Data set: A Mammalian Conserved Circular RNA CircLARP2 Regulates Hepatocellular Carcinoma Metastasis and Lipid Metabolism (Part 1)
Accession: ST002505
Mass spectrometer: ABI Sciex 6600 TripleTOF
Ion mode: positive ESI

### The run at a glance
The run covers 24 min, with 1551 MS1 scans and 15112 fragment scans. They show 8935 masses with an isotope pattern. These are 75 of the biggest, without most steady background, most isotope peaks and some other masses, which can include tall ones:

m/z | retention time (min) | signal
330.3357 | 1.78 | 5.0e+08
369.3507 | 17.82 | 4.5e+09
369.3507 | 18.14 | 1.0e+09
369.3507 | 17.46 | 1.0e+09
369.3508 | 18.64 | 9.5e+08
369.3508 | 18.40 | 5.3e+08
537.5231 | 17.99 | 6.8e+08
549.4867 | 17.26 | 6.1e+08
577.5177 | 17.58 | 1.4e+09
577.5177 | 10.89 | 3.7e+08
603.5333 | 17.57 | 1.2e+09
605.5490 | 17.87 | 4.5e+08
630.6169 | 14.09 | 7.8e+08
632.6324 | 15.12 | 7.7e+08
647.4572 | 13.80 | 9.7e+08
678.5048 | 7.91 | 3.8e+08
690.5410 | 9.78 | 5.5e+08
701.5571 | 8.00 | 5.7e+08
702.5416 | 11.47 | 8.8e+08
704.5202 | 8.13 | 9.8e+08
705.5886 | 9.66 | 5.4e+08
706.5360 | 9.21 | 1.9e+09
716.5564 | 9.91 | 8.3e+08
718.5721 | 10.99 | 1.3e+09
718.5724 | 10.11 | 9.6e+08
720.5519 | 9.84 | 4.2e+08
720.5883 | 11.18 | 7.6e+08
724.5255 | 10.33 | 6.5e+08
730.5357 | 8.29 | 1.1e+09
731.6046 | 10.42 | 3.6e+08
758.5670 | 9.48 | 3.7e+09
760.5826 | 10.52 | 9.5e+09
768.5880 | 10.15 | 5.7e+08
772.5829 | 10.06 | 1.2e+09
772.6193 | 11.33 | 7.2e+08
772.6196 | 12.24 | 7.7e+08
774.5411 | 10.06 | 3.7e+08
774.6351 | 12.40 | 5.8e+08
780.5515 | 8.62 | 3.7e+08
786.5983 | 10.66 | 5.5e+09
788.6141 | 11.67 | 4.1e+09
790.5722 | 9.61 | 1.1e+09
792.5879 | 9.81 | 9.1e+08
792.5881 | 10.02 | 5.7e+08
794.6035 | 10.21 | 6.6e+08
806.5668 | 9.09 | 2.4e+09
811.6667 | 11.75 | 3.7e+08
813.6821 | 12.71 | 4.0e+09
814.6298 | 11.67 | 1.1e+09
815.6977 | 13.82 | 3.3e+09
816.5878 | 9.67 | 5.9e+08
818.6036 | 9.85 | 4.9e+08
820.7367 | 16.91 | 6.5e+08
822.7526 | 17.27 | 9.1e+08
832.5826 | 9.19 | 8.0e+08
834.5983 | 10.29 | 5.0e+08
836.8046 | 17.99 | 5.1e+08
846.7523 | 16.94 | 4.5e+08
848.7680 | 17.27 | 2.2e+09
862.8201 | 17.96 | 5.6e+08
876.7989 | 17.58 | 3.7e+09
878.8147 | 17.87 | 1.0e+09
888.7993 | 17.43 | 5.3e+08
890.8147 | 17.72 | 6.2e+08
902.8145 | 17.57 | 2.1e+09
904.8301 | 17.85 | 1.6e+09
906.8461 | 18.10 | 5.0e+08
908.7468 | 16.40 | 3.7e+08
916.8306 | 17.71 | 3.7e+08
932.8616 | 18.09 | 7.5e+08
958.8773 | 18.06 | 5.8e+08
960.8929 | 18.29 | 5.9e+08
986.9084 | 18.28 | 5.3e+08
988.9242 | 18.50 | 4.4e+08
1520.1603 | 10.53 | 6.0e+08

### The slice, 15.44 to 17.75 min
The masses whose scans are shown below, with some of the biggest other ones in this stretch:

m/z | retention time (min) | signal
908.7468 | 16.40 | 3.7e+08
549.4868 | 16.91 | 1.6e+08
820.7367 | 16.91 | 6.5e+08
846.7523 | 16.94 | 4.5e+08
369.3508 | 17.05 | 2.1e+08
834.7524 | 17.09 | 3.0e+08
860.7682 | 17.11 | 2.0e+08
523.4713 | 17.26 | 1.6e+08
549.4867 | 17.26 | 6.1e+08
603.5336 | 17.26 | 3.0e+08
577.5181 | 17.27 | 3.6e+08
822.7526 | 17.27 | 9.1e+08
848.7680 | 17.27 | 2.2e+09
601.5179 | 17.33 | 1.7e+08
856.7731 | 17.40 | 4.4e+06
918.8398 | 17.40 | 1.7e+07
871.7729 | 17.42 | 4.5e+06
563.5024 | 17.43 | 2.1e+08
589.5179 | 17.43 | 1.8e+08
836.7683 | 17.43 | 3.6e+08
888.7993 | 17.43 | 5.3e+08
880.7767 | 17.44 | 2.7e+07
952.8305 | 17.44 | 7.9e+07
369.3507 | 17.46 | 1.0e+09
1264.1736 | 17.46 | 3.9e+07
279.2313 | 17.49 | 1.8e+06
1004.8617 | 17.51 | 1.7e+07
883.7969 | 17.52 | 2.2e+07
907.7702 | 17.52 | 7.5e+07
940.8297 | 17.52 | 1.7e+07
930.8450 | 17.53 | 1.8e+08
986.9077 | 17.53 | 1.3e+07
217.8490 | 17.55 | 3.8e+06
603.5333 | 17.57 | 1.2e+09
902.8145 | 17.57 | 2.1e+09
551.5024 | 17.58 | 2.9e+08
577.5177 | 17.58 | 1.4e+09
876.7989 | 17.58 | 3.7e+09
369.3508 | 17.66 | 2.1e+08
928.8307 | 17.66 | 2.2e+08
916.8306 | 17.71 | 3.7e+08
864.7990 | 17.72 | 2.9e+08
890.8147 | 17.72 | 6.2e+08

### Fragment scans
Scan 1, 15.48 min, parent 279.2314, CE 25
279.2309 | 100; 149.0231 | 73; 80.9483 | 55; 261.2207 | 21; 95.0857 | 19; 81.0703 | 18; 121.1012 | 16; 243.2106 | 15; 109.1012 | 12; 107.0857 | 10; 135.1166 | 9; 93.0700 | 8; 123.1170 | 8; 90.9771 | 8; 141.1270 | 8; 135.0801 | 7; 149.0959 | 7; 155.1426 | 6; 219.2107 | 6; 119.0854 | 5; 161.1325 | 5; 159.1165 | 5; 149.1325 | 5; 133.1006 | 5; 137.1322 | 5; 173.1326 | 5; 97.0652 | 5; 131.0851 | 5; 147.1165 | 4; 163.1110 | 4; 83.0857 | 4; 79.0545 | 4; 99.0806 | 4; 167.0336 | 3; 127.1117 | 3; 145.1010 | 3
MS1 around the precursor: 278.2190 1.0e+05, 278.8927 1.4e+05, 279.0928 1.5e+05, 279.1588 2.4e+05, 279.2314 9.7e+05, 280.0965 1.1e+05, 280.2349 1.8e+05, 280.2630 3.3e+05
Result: Ion formula C18H31O2+; adduct and structure open. (p = 1.00). Class: Fatty Acyls.
Peak formulas, by exact mass: m/z 79.0545 C6H7+ | m/z 81.0703 C6H9+ | m/z 83.0857 C6H11+ | m/z 93.0700 C7H9+ | m/z 95.0857 C7H11+ | m/z 97.0652 C6H9O+ | m/z 99.0806 C6H11O+ | m/z 107.0857 C8H11+ | m/z 109.1012 C8H13+ | m/z 119.0854 C9H11+ | m/z 121.1012 C9H13+ | m/z 123.1170 C9H15+ | m/z 127.1117 C8H15O+ | m/z 131.0851 C10H11+ | m/z 133.1006 C10H13+ | m/z 135.0801 C9H11O+ | m/z 135.1166 C10H15+ | m/z 137.1322 C10H17+ | m/z 141.1270 C9H17O+ | m/z 145.1010 C11H13+ | m/z 147.1165 C11H15+ | m/z 149.0959 C10H13O+ | m/z 149.1325 C11H17+ | m/z 155.1426 C10H19O+ | m/z 161.1325 C12H17+ | m/z 163.1110 C11H15O+ | m/z 219.2107 C16H27+ | m/z 243.2106 C18H27+ | m/z 261.2207 C18H29O+ | m/z 279.2309 C18H31O2+ (precursor)

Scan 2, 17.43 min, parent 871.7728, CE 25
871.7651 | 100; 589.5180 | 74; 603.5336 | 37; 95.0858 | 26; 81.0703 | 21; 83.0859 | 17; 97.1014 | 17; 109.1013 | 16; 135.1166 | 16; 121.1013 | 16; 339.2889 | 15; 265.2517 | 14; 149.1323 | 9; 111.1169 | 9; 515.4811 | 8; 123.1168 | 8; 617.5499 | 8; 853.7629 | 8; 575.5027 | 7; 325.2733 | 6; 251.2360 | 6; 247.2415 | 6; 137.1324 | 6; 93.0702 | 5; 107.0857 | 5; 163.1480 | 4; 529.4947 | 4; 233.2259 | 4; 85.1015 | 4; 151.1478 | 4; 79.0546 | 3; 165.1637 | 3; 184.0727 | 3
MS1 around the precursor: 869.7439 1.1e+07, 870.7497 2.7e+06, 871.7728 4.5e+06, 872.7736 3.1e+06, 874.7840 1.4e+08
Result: Neutral losses: H2O to 853.7629. Low-mass fragments fit 163.1480 C12H19+, 151.1478 C11H19+, 149.1323 C11H17+, 137.1324 C10H17+, 135.1166 C10H15+, 123.1168 C9H15+, 121.1013 C9H13+, 111.1169 C8H15+, 109.1013 C8H13+, 107.0857 C8H11+, 97.1014 C7H13+, 95.0858 C7H11+, 93.0702 C7H9+, 85.1015 C6H13+, 83.0859 C6H11+, 81.0703 C6H9+.

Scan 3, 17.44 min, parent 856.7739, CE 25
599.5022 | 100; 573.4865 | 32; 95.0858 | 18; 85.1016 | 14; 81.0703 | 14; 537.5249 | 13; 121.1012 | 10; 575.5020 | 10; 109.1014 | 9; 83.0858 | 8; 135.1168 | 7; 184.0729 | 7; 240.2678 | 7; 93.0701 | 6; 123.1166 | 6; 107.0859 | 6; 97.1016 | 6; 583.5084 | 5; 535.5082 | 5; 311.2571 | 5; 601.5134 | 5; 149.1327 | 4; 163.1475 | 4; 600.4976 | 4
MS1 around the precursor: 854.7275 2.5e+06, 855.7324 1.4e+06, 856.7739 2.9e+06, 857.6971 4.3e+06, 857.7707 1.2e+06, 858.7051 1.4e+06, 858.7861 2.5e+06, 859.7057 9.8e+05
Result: Likely formula C55H98O5 ([M+NH4]+, ion C55H102NO5+). (p = 0.85).
Peak formulas, by exact mass: m/z 81.0703 C6H9+ | m/z 83.0858 C6H11+ | m/z 85.1016 C6H13+ | m/z 93.0701 C7H9+ | m/z 95.0858 C7H11+ | m/z 97.1016 C7H13+ | m/z 107.0859 C8H11+ | m/z 109.1014 C8H13+ | m/z 121.1012 C9H13+ | m/z 123.1166 C9H15+ | m/z 135.1168 C10H15+ | m/z 149.1327 C11H17+ | m/z 163.1475 C12H19+ | m/z 240.2678 C16H34N+ | m/z 535.5082 C35H67O3+ | m/z 537.5249 C35H69O3+ | m/z 573.4865 C37H65O4+ | m/z 575.5020 C37H67O4+ | m/z 583.5084 C39H67O3+ | m/z 599.5022 C39H67O4+ | m/z 600.4976 C38H66NO4+

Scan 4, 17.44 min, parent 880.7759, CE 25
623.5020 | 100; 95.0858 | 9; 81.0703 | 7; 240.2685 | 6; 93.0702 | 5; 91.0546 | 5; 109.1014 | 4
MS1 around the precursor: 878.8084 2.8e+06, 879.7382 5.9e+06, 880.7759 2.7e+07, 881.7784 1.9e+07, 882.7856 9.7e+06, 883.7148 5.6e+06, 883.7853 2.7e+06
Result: Low-mass fragments fit 95.0858 C7H11+, 81.0703 C6H9+.

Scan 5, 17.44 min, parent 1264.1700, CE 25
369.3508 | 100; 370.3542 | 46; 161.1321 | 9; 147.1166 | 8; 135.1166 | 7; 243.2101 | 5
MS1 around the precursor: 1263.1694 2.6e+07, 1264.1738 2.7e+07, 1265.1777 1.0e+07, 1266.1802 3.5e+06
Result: Low-mass fragments fit 161.1321 C12H17+, 147.1166 C11H15+, 135.1166 C10H15+.

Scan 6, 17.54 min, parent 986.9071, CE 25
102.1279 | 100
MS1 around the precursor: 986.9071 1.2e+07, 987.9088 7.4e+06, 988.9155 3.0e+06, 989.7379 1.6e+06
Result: Tentative composition C63H120NO6+. (p = 0.83) Class: Glycerolipids.

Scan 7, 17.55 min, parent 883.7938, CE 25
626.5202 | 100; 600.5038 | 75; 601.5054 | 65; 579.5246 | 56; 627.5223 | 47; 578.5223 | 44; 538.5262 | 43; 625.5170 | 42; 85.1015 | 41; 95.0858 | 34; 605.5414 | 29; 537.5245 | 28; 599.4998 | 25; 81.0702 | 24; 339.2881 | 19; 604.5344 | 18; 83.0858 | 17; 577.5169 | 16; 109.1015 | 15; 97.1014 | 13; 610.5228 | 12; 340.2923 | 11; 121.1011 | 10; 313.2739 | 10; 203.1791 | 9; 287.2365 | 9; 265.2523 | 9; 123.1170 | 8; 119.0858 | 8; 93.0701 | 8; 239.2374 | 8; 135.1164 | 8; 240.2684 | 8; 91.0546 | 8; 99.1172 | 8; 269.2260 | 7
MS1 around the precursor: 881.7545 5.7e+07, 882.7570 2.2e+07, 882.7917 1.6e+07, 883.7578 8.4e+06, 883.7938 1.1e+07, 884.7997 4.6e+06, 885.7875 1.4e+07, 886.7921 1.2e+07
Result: Low-mass fragments fit 135.1164 C10H15+, 123.1170 C9H15+, 121.1011 C9H13+, 119.0858 C9H11+, 109.1015 C8H13+, 99.1172 C7H15+, 97.1014 C7H13+, 95.0858 C7H11+, 93.0701 C7H9+, 91.0546 C7H7+, 85.1015 C6H13+, 83.0858 C6H11+, 81.0702 C6H9+.

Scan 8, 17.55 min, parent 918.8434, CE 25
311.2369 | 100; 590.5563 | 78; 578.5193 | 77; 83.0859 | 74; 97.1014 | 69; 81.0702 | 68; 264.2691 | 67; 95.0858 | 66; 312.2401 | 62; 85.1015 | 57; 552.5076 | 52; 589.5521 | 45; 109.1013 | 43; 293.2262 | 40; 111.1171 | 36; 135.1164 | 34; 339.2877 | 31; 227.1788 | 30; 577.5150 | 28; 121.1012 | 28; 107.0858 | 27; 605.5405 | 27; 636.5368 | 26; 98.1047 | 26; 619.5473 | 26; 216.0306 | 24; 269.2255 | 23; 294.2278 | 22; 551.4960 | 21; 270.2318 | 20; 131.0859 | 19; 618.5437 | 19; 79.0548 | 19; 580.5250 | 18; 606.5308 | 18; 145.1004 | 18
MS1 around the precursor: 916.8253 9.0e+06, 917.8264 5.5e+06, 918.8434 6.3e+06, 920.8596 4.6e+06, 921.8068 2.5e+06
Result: Tentative composition C58H112NO6+. A better scan would help confirm this. (p = 0.74).
Peak formulas, by exact mass: m/z 79.0548 C6H7+ | m/z 81.0702 C6H9+ | m/z 83.0859 C6H11+ | m/z 85.1015 C6H13+ | m/z 95.0858 C7H11+ | m/z 97.1014 C7H13+ | m/z 107.0858 C8H11+ | m/z 109.1013 C8H13+ | m/z 111.1171 C8H15+ | m/z 121.1012 C9H13+ | m/z 131.0859 C10H11+ | m/z 135.1164 C10H15+ | m/z 145.1004 C11H13+ | m/z 227.1788 C17H23+ | m/z 264.2691 C18H34N+ | m/z 293.2262 C22H29+ | m/z 294.2278 C14H32NO5+ | m/z 311.2369 C22H31O+ | m/z 605.5405 C38H71NO4+•

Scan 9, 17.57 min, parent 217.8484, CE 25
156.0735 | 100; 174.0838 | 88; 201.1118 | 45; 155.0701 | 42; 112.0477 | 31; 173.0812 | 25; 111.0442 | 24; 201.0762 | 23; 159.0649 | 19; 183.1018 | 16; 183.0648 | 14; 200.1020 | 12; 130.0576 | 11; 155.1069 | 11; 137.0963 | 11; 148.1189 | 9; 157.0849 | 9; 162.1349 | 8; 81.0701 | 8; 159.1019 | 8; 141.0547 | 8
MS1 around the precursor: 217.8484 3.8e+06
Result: Unknown.

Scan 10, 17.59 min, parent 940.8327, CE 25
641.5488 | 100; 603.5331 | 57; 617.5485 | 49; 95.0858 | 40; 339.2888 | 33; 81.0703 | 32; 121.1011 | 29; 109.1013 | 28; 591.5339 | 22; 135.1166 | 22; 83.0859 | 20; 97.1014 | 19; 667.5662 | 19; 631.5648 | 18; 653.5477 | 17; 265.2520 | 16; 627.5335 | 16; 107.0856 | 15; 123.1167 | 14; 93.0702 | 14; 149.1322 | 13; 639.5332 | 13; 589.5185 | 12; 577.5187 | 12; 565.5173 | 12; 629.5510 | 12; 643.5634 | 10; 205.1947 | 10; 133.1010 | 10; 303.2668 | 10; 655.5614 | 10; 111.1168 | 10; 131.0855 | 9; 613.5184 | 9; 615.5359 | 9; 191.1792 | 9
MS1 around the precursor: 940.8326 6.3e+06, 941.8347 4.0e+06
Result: Lipid: TG 57:5 (C60H106O6, [M+NH4]+).
Peak formulas, by exact mass: m/z 81.0703 C6H9+ | m/z 83.0859 C6H11+ | m/z 93.0702 C7H9+ | m/z 95.0858 C7H11+ | m/z 97.1014 C7H13+ | m/z 107.0856 C8H11+ | m/z 109.1013 C8H13+ | m/z 111.1168 C8H15+ | m/z 121.1011 C9H13+ | m/z 123.1167 C9H15+ | m/z 131.0855 C10H11+ | m/z 133.1010 C10H13+ | m/z 135.1166 C10H15+ | m/z 149.1322 C11H17+ | m/z 191.1792 C14H23+ | m/z 205.1947 C15H25+ | m/z 265.2520 C18H33O+ | m/z 339.2888 C21H39O3+ | m/z 577.5187 C37H69O4+ | m/z 589.5185 C38H69O4+ | m/z 591.5339 C38H71O4+ | m/z 603.5331 C39H71O4+ | m/z 613.5184 C40H69O4+ | m/z 615.5359 C40H71O4+ | m/z 627.5335 C41H71O4+ | m/z 629.5510 C41H73O4+ | m/z 631.5648 C41H75O4+ | m/z 639.5332 C42H71O4+ | m/z 641.5488 C42H73O4+ | m/z 667.5662 C44H75O4+

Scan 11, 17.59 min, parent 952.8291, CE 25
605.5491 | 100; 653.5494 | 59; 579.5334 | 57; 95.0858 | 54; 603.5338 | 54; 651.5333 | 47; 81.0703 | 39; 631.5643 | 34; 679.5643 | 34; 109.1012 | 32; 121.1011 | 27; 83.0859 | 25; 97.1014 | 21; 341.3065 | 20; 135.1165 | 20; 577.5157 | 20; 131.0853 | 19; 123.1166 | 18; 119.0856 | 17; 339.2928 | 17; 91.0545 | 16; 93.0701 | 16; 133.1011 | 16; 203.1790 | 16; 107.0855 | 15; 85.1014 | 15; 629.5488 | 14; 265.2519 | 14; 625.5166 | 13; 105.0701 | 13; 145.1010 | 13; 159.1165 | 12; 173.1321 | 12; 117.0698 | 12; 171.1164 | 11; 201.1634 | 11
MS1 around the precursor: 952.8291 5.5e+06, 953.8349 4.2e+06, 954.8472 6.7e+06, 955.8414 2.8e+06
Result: Tentative composition C61H110NO6+.
Peak formulas, by exact mass: m/z 81.0703 C6H9+ | m/z 83.0859 C6H11+ | m/z 85.1014 C6H13+ | m/z 91.0545 C7H7+ | m/z 93.0701 C7H9+ | m/z 95.0858 C7H11+ | m/z 97.1014 C7H13+ | m/z 105.0701 C8H9+ | m/z 107.0855 C8H11+ | m/z 109.1012 C8H13+ | m/z 117.0698 C9H9+ | m/z 119.0856 C9H11+ | m/z 121.1011 C9H13+ | m/z 123.1166 C9H15+ | m/z 131.0853 C10H11+ | m/z 133.1011 C10H13+ | m/z 135.1165 C10H15+ | m/z 145.1010 C11H13+ | m/z 159.1165 C12H15+ | m/z 171.1164 C13H15+ | m/z 173.1321 C13H17+ | m/z 201.1634 C15H21+ | m/z 203.1790 C15H23+ | m/z 265.2519 C18H33O+ | m/z 339.2928 C24H37N+• | m/z 341.3065 C21H41O3+ | m/z 579.5334 C37H71O4+ | m/z 603.5338 C39H71O4+ | m/z 605.5491 C39H73O4+ | m/z 629.5488 C41H73O4+ | m/z 631.5643 C41H75O4+ | m/z 651.5333 C43H71O4+ | m/z 653.5494 C43H73O4+ | m/z 679.5643 C45H75O4+

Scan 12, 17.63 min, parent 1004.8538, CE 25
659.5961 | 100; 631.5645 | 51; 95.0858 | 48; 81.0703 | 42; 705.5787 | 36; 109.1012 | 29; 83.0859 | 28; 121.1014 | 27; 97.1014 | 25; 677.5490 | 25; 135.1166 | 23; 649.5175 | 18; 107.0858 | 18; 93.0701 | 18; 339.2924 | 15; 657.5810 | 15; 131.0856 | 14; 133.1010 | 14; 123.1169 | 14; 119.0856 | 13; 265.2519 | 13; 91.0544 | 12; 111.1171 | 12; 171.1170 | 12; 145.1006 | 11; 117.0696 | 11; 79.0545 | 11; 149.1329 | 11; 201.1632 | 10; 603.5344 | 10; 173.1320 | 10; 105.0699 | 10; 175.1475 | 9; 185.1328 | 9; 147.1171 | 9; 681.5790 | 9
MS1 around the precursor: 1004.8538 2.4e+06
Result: Low-mass fragments fit 173.1320 C13H17+, 171.1170 C13H15+, 149.1329 C11H17+, 147.1171 C11H15+, 135.1166 C10H15+, 133.1010 C10H13+, 131.0856 C10H11+, 123.1169 C9H15+, 121.1014 C9H13+, 119.0856 C9H11+, 117.0696 C9H9+, 111.1171 C8H15+, 109.1012 C8H13+, 107.0858 C8H11+, 105.0699 C8H9+, 97.1014 C7H13+, 95.0858 C7H11+, 93.0701 C7H9+, 91.0544 C7H7+, 83.0859 C6H11+, 81.0703 C6H9+, 79.0545 C6H7+.

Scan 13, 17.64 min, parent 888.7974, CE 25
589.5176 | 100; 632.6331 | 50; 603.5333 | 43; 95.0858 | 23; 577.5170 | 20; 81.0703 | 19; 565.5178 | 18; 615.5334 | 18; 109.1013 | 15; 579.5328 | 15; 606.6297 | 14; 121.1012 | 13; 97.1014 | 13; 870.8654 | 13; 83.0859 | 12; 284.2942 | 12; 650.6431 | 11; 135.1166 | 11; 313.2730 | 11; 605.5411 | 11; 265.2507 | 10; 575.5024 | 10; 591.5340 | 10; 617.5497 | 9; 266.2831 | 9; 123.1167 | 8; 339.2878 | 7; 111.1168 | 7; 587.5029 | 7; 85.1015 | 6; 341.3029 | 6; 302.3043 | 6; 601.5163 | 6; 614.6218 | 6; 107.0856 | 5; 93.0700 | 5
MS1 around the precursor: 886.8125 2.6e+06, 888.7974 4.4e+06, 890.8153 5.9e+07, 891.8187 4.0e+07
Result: Tentative composition C56H106NO6+. (p = 0.86). Class: Glycerolipids. A better scan would help confirm this.
Peak formulas, by exact mass: m/z 81.0703 C6H9+ | m/z 83.0859 C6H11+ | m/z 85.1015 C6H13+ | m/z 93.0700 C7H9+ | m/z 95.0858 C7H11+ | m/z 97.1014 C7H13+ | m/z 107.0856 C8H11+ | m/z 109.1013 C8H13+ | m/z 111.1168 C8H15+ | m/z 121.1012 C9H13+ | m/z 123.1167 C9H15+ | m/z 135.1166 C10H15+ | m/z 284.2942 C18H38NO+ | m/z 313.2730 C19H37O3+ | m/z 565.5178 C36H69O4+ | m/z 575.5024 C37H67O4+ | m/z 587.5029 C38H67O4+ | m/z 589.5176 C38H69O4+ | m/z 591.5340 C38H71O4+ | m/z 603.5333 C39H71O4+ | m/z 615.5334 C40H71O4+ | m/z 617.5497 C40H73O4+ | m/z 632.6331 C42H82NO2+ | m/z 650.6431 C42H84NO3+

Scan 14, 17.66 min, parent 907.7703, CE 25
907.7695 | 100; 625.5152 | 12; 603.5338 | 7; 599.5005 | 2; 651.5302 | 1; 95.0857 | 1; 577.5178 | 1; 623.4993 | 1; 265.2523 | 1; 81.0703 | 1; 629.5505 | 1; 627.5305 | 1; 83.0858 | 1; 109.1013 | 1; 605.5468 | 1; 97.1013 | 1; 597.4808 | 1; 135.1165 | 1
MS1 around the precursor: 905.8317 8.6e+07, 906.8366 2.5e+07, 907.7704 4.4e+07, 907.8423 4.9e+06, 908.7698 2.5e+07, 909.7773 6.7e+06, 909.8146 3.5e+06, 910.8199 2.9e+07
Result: Tentative composition C57H104NaO6+.
Peak formulas, by exact mass: m/z 81.0703 C6H9+ | m/z 83.0858 C6H11+ | m/z 95.0857 C7H11+ | m/z 97.1013 C7H13+ | m/z 109.1013 C8H13+ | m/z 135.1165 C10H15+ | m/z 265.2523 C18H33O+ | m/z 599.5005 C37H68NaO4+ | m/z 605.5468 C37H74NaO4+ | m/z 625.5152 C39H70NaO4+ | m/z 907.7695 C57H104NaO6+ (precursor)

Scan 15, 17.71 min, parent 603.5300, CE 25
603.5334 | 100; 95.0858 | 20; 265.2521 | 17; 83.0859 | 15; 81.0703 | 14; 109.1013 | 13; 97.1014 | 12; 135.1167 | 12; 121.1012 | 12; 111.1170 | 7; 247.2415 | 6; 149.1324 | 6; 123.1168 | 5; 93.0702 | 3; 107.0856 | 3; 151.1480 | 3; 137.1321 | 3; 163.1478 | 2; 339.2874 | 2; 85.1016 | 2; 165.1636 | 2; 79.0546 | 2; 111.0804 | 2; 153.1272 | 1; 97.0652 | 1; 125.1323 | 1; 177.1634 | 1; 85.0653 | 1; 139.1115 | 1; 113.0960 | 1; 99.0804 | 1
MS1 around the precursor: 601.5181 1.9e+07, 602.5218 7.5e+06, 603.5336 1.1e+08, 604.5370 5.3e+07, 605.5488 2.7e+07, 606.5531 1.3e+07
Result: Low-mass fragments fit 165.1636 C12H21+, 163.1478 C12H19+, 153.1272 C10H17O+, 151.1480 C11H19+, 149.1324 C11H17+, 139.1115 C9H15O+, 137.1321 C10H17+, 135.1167 C10H15+, 125.1323 C9H17+, 123.1168 C9H15+, 121.1012 C9H13+, 111.1170 C8H15+, 111.0804 C7H11O+, 109.1013 C8H13+, 107.0856 C8H11+, 97.1014 C7H13+, 97.0652 C6H9O+, 95.0858 C7H11+, 93.0702 C7H9+, 85.1016 C6H13+, 85.0653 C5H9O+, 83.0859 C6H11+, 81.0703 C6H9+, 79.0546 C6H7+. Ranked ion formulas (unconfirmed): C34H71N2O6+, score 0.33.

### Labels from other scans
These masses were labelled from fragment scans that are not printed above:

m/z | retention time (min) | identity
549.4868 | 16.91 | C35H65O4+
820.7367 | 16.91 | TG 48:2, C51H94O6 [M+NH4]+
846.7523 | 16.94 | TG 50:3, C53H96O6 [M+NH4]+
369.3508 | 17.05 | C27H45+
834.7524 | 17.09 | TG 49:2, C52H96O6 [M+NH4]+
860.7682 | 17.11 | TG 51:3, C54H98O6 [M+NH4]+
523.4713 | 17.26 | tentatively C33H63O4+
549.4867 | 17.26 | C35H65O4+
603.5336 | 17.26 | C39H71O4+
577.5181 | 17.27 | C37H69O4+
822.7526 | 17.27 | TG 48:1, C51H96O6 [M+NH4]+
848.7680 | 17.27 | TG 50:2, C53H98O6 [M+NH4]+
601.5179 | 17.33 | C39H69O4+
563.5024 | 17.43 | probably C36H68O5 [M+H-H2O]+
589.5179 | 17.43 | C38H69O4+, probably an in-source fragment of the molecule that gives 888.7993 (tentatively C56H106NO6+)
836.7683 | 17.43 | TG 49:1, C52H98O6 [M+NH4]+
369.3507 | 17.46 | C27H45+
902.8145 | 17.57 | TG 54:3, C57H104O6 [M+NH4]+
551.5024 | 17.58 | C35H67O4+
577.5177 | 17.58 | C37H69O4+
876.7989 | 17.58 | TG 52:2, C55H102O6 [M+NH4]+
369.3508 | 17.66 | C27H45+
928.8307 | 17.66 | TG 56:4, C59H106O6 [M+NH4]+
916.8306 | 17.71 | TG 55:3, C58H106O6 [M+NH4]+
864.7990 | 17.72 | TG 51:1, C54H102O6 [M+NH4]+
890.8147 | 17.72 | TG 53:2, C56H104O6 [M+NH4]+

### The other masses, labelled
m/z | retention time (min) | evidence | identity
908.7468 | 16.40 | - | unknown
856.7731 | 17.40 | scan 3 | probably C55H98O5 [M+NH4]+
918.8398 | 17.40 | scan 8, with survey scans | probably an isotope peak of 916.8297, and not the ion that its scan alone suggests
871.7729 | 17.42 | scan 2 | unknown
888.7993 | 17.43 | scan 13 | tentatively C56H106NO6+
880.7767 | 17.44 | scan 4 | unknown
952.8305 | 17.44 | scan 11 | tentatively C61H110NO6+
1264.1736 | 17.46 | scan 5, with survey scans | probably an isotope peak of 1263.1699
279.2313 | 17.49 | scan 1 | C18H31O2+
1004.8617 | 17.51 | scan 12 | unknown
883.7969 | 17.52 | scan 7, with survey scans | probably an isotope peak of 882.7918
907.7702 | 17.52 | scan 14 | tentatively C57H104NaO6+
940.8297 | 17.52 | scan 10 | TG 57:5, C60H106O6 [M+NH4]+
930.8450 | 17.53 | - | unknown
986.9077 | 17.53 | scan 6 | tentatively C63H120NO6+
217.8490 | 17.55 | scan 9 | unknown
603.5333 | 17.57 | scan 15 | unknown